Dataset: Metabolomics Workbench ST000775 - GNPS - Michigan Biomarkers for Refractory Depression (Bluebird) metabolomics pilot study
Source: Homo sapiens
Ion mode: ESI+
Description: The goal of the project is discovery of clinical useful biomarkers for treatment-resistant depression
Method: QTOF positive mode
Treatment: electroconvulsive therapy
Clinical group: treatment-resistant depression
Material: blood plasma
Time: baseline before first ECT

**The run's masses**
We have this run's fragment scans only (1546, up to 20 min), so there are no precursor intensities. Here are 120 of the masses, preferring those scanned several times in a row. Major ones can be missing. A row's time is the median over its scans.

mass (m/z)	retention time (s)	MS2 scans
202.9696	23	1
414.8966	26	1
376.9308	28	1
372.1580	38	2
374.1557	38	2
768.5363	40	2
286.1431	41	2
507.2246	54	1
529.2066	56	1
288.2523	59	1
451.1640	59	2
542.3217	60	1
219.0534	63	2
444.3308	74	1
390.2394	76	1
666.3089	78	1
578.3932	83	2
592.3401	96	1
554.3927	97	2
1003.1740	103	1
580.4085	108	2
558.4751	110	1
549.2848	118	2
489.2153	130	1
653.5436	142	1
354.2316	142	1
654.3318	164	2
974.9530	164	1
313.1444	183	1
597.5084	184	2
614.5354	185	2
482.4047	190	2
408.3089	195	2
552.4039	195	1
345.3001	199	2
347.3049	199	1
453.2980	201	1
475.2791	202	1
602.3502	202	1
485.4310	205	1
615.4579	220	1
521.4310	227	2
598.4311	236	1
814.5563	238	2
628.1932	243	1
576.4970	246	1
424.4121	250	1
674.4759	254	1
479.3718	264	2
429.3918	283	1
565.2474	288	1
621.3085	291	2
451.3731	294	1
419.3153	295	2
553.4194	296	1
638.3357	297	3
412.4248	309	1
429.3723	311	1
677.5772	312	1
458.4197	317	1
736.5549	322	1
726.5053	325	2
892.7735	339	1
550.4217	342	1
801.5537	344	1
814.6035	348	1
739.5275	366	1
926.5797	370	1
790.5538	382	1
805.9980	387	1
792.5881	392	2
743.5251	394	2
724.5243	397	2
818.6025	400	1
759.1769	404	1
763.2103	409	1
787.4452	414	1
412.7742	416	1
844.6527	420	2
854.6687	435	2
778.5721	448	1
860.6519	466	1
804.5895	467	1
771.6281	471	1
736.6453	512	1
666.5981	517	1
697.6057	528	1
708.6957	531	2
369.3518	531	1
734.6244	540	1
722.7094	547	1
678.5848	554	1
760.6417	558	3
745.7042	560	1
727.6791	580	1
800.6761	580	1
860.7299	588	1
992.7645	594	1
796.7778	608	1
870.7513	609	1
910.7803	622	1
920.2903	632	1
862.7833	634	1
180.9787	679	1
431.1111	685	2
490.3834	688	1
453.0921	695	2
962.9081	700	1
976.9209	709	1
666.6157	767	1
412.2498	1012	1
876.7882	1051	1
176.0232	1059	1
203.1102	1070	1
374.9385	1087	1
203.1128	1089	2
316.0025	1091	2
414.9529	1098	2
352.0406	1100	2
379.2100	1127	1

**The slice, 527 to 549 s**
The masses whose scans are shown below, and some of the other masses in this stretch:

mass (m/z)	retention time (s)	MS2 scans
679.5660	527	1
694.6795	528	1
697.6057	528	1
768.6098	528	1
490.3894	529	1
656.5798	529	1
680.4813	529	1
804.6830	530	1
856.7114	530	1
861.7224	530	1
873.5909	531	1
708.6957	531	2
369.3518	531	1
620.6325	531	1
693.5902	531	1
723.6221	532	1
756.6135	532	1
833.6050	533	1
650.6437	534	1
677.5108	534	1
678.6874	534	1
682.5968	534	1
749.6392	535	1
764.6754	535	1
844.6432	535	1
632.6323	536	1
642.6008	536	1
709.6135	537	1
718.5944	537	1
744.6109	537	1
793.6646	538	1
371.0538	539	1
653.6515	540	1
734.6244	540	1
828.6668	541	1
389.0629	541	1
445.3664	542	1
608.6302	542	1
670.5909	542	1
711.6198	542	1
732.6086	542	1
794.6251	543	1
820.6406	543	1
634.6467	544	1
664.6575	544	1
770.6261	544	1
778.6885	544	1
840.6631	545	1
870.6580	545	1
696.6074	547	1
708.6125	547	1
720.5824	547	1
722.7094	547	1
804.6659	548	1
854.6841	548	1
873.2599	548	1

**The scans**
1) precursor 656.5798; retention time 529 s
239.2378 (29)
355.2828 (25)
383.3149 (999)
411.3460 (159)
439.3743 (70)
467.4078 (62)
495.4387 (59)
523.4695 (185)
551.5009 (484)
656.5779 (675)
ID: triacylglycerol; TG 36:0; C39H74O6; [M+NH4]+.
Peak formulas, by exact mass: 656.5779 C39H78NO6+ precursor; 551.5009 C35H67O4+; 523.4695 C33H63O4+; 495.4387 C31H59O4+; 467.4078 C29H55O4+; 411.3460 C25H47O4+; 383.3149 C23H43O4+

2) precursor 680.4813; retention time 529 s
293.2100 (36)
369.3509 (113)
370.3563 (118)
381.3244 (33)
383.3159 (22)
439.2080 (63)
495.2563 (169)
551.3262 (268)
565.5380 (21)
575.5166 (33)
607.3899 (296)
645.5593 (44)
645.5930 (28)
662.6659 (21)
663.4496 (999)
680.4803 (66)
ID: Ion formula probably C42H67NO4P+.

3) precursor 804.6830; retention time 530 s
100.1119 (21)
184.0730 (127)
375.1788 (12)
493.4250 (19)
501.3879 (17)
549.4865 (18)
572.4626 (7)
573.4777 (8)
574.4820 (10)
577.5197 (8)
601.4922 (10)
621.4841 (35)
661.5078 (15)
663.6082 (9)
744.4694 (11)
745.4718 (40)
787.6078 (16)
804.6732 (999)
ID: ether phosphatidylcholine; PC O-38:0; C46H94NO7P; [M+H]+.
Peak formulas, by exact mass: 663.6082 C39H84O5P+; 621.4841 C34H70O7P+; 184.0730 C5H15NO4P+; 100.1119 C6H14N+

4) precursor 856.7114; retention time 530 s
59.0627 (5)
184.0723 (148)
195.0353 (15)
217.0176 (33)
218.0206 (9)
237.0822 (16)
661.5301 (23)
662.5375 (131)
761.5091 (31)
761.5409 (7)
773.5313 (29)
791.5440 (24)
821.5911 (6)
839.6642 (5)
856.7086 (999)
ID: Level 3: PC O-42:2 | C50H98NO7P | [M+H]+. Sum composition; the individual chains are not resolved.
Peak formulas, by exact mass: 856.7086 C50H99NO7P+ precursor; 184.0723 C5H15NO4P+

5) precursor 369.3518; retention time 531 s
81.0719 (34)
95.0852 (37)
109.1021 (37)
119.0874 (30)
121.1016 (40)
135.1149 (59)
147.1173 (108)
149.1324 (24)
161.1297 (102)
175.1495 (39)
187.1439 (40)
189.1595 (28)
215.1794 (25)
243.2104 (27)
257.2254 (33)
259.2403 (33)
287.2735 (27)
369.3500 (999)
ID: The ion is C27H45+. Possibly formed in the source. (p = 1.00).
Peak formulas, by exact mass: 369.3500 C27H45+ precursor; 287.2735 C21H35+ (loss of C6H10); 257.2254 C19H29+; 243.2104 C18H27+; 215.1794 C16H23+; 175.1495 C13H19+; 149.1324 C11H17+; 147.1173 C11H15+; 121.1016 C9H13+; 109.1021 C8H13+; 95.0852 C7H11+

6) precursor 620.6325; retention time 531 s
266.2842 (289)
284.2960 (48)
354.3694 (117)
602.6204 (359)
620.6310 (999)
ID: The ion is C41H82NO2+. (p = 1.00).
Peak formulas, by exact mass: 620.6310 C41H82NO2+ precursor; 602.6204 C41H80NO+ (loss of H2O); 284.2960 C18H38NO+; 266.2842 C18H36N+
Ranked candidates for C41H81NO2 [M+H]+: CCCCCCCCCCCCCC=CC(O)C(C)NC(=O)CCCCCCCCCCCCCCCCCCCCCC (in silico): 0.21; other: 0.79

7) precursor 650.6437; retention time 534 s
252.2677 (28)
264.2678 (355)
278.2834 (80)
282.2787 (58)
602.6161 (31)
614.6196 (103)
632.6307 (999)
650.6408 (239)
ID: Fragments are those of a ceramide. Mass fits Cer 18:1;O2/24:0, C42H83NO3, as [M+H]+.
Peak formulas, by exact mass: 650.6408 C42H84NO3+ precursor; 632.6307 C42H82NO2+ (loss of H2O); 282.2787 C18H36NO+; 278.2834 C19H36N+; 264.2678 C18H34N+

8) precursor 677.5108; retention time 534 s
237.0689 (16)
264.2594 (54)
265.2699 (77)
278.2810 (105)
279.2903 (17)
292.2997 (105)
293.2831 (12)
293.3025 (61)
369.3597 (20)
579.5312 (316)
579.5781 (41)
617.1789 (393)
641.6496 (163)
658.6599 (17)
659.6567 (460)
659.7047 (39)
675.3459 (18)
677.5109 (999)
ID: Comes out with scan 1, and together they fit one molecule, C39H74O6, as [M+NH4]+ there and [M+K]+ here. Going by this scan only: Ion formula probably C37H74O8P+. Another ion of the same compound would help confirm this.

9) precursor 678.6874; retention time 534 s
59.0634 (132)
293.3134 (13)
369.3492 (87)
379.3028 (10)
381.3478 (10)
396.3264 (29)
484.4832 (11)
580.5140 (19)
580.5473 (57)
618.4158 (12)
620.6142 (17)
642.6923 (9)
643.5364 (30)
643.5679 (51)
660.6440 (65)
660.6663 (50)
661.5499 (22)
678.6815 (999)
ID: Reads as inorganic or metal-containing ion. This scan alone may not settle the call. (p = 0.76)

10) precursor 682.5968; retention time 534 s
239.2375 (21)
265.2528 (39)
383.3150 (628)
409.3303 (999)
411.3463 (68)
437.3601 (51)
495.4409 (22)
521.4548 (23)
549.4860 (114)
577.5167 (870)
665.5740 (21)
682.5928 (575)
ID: [M+NH4]+ of TG 38:1, C41H76O6 (rule-based lipid annotation).
Peak formulas, by exact mass: 682.5928 C41H80NO6+ precursor; 577.5167 C37H69O4+; 549.4860 C35H65O4+; 437.3601 C27H49O4+; 411.3463 C25H47O4+; 409.3303 C25H45O4+; 383.3150 C23H43O4+

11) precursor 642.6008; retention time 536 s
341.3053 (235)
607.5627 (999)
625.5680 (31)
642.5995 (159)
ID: Fragments are those of a diacylglycerol. Mass fits DG 18:0_18:0, C39H76O5, as [M+NH4]+.
Peak formulas, by exact mass: 642.5995 C39H80NO5+ precursor; 607.5627 C39H75O4+ (loss of H2O + NH3); 341.3053 C21H41O3+

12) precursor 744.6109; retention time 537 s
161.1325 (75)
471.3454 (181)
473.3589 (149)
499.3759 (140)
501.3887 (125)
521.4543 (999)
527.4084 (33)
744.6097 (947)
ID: Ion formula probably C46H82NO6+.
Peak formulas, by exact mass: 744.6097 C46H82NO6+ precursor; 521.4543 C33H61O4+; 499.3759 C32H51O4+; 471.3454 C30H47O4+; 161.1325 C12H17+

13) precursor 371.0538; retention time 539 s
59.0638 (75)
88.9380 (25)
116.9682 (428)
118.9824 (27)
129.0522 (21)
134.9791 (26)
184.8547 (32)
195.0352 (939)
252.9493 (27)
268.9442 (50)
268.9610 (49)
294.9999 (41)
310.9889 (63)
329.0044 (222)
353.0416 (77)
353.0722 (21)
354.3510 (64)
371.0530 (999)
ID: Reads as metal adduct ion. (p = 0.78)

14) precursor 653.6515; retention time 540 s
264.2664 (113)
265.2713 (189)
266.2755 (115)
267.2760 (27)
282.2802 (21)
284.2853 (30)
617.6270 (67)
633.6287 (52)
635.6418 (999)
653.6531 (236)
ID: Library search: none. Candidate ion formulas, none certain: C41H85N2O3+ 0.89. If right, neutral C41H84N2O3, [M+H]+. Neutral losses: H2O to 635.6418.

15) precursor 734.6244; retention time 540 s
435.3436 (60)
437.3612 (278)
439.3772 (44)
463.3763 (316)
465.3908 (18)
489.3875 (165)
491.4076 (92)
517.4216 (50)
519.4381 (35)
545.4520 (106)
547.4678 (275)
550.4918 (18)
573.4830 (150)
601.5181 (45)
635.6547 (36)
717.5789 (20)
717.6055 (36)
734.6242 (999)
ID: [M+NH4]+ of TG 42:3, C45H80O6 (rule-based lipid annotation).
Peak formulas, by exact mass: 734.6242 C45H84NO6+ precursor; 717.6055 C45H81O6+ (loss of NH3); 601.5181 C39H69O4+; 519.4381 C33H59O4+; 491.4076 C31H55O4+; 463.3763 C29H51O4+; 439.3772 C27H51O4+; 437.3612 C27H49O4+

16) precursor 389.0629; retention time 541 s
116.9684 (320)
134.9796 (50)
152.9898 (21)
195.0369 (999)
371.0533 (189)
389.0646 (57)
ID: The ion at 195.0369 would be the monomer if this is a proton-bound dimer. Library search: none. Formula: undetermined. Neutral losses: H2O to 371.0533.

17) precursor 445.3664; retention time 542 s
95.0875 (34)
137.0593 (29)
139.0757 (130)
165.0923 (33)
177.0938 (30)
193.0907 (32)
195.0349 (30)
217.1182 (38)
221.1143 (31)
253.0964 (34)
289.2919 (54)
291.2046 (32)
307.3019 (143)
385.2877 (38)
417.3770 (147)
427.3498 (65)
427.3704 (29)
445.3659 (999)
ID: Ion formula probably C29H49O3+. This scan alone may not settle the call.

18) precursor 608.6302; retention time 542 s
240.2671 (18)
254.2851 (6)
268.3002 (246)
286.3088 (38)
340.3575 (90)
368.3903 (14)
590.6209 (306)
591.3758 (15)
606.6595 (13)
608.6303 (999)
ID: Level 3: related to Cer 40:0;O2, with -O (-15.9949 Da). Formula C40H81NO2, [M+H]+. Likely change: one oxygen fewer (a deoxy form). The scaffold is a hypothesis.
Peak formulas, by exact mass: 608.6303 C40H82NO2+ precursor; 590.6209 C40H80NO+ (loss of H2O); 368.3903 C24H50NO+; 340.3575 C22H46NO+; 286.3088 C18H40NO+; 268.3002 C18H38N+; 254.2851 C17H36N+

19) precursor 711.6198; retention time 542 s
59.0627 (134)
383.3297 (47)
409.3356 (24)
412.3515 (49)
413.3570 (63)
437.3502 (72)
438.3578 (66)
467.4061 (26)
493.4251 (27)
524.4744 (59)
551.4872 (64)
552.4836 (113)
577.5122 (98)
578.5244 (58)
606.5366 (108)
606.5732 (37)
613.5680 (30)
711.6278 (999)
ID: Ion formula probably C42H83N2O6+. Another ion of the same compound would help confirm this. (p = 0.76).
Peak formulas, by exact mass: 711.6278 C42H83N2O6+ precursor; 613.5680 C40H73N2O2+; 606.5366 C37H70N2O4+•; 577.5122 C32H69N2O6+; 438.3578 C26H48NO4+; 437.3502 C26H47NO4+•

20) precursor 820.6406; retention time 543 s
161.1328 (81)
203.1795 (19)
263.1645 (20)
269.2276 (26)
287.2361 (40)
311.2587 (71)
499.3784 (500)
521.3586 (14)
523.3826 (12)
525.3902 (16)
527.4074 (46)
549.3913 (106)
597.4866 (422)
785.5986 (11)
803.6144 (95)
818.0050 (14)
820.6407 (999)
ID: Ion formula probably C52H86NO6+. (p = 0.61).
Peak formulas, by exact mass: 820.6407 C52H86NO6+ precursor; 803.6144 C52H83O6+ (loss of NH3); 597.4866 C39H65O4+; 549.3913 C36H53O4+; 527.4074 C34H55O4+; 499.3784 C32H51O4+; 311.2587 C19H35O3+; 287.2361 C20H31O+; 269.2276 C20H29+; 161.1328 C12H17+

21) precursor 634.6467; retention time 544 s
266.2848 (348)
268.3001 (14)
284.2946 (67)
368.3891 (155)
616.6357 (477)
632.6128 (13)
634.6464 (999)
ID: The ion is C42H84NO2+. (p = 1.00).
Peak formulas, by exact mass: 634.6464 C42H84NO2+ precursor; 616.6357 C42H82NO+ (loss of H2O); 368.3891 C24H50NO+; 284.2946 C18H38NO+; 266.2848 C18H36N+

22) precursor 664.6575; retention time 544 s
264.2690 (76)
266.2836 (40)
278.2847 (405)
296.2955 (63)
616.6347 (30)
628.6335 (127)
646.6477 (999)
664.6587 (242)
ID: Ion C43H86NO3+, likely [M+H]+ of C43H85NO3; structure open. (p = 0.99). Likely class: Sphingolipids.
Peak formulas, by exact mass: 664.6587 C43H86NO3+ precursor; 646.6477 C43H84NO2+ (loss of H2O); 296.2955 C19H38NO+; 278.2847 C19H36N+; 266.2836 C18H36N+; 264.2690 C18H34N+

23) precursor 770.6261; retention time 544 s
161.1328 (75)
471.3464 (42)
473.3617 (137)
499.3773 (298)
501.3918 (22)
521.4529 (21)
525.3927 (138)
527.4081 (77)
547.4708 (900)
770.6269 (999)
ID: Ion formula probably C48H84NO6+.
Peak formulas, by exact mass: 770.6269 C48H84NO6+ precursor; 547.4708 C35H63O4+; 527.4081 C34H55O4+; 525.3927 C34H53O4+; 499.3773 C32H51O4+; 473.3617 C30H49O4+; 471.3464 C30H47O4+; 161.1328 C12H17+

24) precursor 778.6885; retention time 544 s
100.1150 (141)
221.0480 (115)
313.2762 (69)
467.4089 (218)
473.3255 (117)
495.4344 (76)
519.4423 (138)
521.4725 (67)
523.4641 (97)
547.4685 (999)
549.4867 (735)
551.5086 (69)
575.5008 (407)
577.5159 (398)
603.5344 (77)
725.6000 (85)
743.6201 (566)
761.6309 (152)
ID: Lipid: TG 45:2 (C48H88O6, [M+NH4]+).
Peak formulas, by exact mass: 603.5344 C39H71O4+; 577.5159 C37H69O4+; 575.5008 C37H67O4+; 551.5086 C35H67O4+; 549.4867 C35H65O4+; 519.4423 C33H59O4+; 467.4089 C29H55O4+; 313.2762 C19H37O3+

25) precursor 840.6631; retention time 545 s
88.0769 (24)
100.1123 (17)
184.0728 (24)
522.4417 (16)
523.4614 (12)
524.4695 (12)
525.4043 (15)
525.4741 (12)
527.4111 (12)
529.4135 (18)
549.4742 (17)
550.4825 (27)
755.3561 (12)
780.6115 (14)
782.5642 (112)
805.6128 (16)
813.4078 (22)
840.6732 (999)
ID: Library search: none. Formula: undetermined. Low-mass fragments fit 100.1123 C6H14N+, 88.0769 C4H10NO+.

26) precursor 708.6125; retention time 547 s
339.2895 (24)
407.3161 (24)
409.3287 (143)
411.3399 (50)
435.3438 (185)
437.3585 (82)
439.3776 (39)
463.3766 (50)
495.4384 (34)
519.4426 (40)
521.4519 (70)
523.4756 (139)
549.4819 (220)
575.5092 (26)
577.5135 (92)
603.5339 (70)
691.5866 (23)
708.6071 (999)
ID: Lipid: TG 40:2 (C43H78O6, [M+NH4]+).
Peak formulas, by exact mass: 708.6071 C43H82NO6+ precursor; 691.5866 C43H79O6+ (loss of NH3); 603.5339 C39H71O4+; 523.4756 C33H63O4+; 519.4426 C33H59O4+; 495.4384 C31H59O4+; 463.3766 C29H51O4+; 439.3776 C27H51O4+; 407.3161 C25H43O4+; 339.2895 C21H39O3+

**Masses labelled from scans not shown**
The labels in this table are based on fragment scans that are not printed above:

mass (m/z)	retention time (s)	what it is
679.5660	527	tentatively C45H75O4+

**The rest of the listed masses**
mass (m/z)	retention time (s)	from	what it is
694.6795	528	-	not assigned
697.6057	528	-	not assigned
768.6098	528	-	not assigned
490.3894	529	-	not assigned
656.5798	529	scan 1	TG 36:0, C39H74O6 [M+NH4]+
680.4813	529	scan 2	tentatively C42H67NO4P+
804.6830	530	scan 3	PC O-38:0, C46H94NO7P [M+H]+
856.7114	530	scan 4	PC O-42:2, C50H98NO7P [M+H]+
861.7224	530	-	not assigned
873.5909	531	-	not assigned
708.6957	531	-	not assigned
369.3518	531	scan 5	C27H45+
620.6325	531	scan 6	C41H82NO2+
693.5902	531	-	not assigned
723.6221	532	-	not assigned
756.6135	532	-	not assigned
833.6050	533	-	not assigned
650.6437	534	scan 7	Cer 18:1;O2/24:0, C42H83NO3 [M+H]+
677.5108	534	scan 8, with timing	tentatively C37H74O8P+, though it may just be [M+K]+ of the molecule that gives 656.5798 (TG 36:0)
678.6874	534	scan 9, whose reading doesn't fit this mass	not assigned
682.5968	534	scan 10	TG 38:1, C41H76O6 [M+NH4]+
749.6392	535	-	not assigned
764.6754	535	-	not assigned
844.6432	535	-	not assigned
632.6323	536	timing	probably [M+H-H2O]+ of the molecule that gives 650.6437 (Cer 18:1;O2/24:0)
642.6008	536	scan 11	DG 18:0_18:0, C39H76O5 [M+NH4]+
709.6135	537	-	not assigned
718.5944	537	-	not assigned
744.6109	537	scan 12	tentatively C46H82NO6+
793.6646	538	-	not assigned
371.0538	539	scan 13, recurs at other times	probably a metal adduct ion (perhaps background, or a peak's tail)
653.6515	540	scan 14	not assigned
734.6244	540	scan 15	TG 42:3, C45H80O6 [M+NH4]+
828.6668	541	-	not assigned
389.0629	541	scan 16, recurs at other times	not assigned (perhaps background, or a peak's tail)
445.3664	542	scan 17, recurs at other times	tentatively C29H49O3+ (perhaps background, or a peak's tail)
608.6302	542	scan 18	probably C40H81NO2 [M+H]+
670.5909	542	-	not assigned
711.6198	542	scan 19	tentatively C42H83N2O6+
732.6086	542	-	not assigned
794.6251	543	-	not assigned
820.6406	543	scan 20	tentatively C52H86NO6+
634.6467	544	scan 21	C42H84NO2+
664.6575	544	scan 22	probably C43H85NO3 [M+H]+
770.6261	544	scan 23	tentatively C48H84NO6+
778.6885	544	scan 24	TG 45:2, C48H88O6 [M+NH4]+
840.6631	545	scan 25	not assigned
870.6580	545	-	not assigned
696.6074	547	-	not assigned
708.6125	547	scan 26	TG 40:2, C43H78O6 [M+NH4]+
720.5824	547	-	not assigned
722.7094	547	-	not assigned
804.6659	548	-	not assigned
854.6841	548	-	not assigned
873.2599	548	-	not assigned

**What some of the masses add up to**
- At 534 s, 2 masses probably come from one molecule, Cer 18:1;O2/24:0 (C42H83NO3): 650.6437 [M+H]+ and 632.6323 [M+H-H2O]+.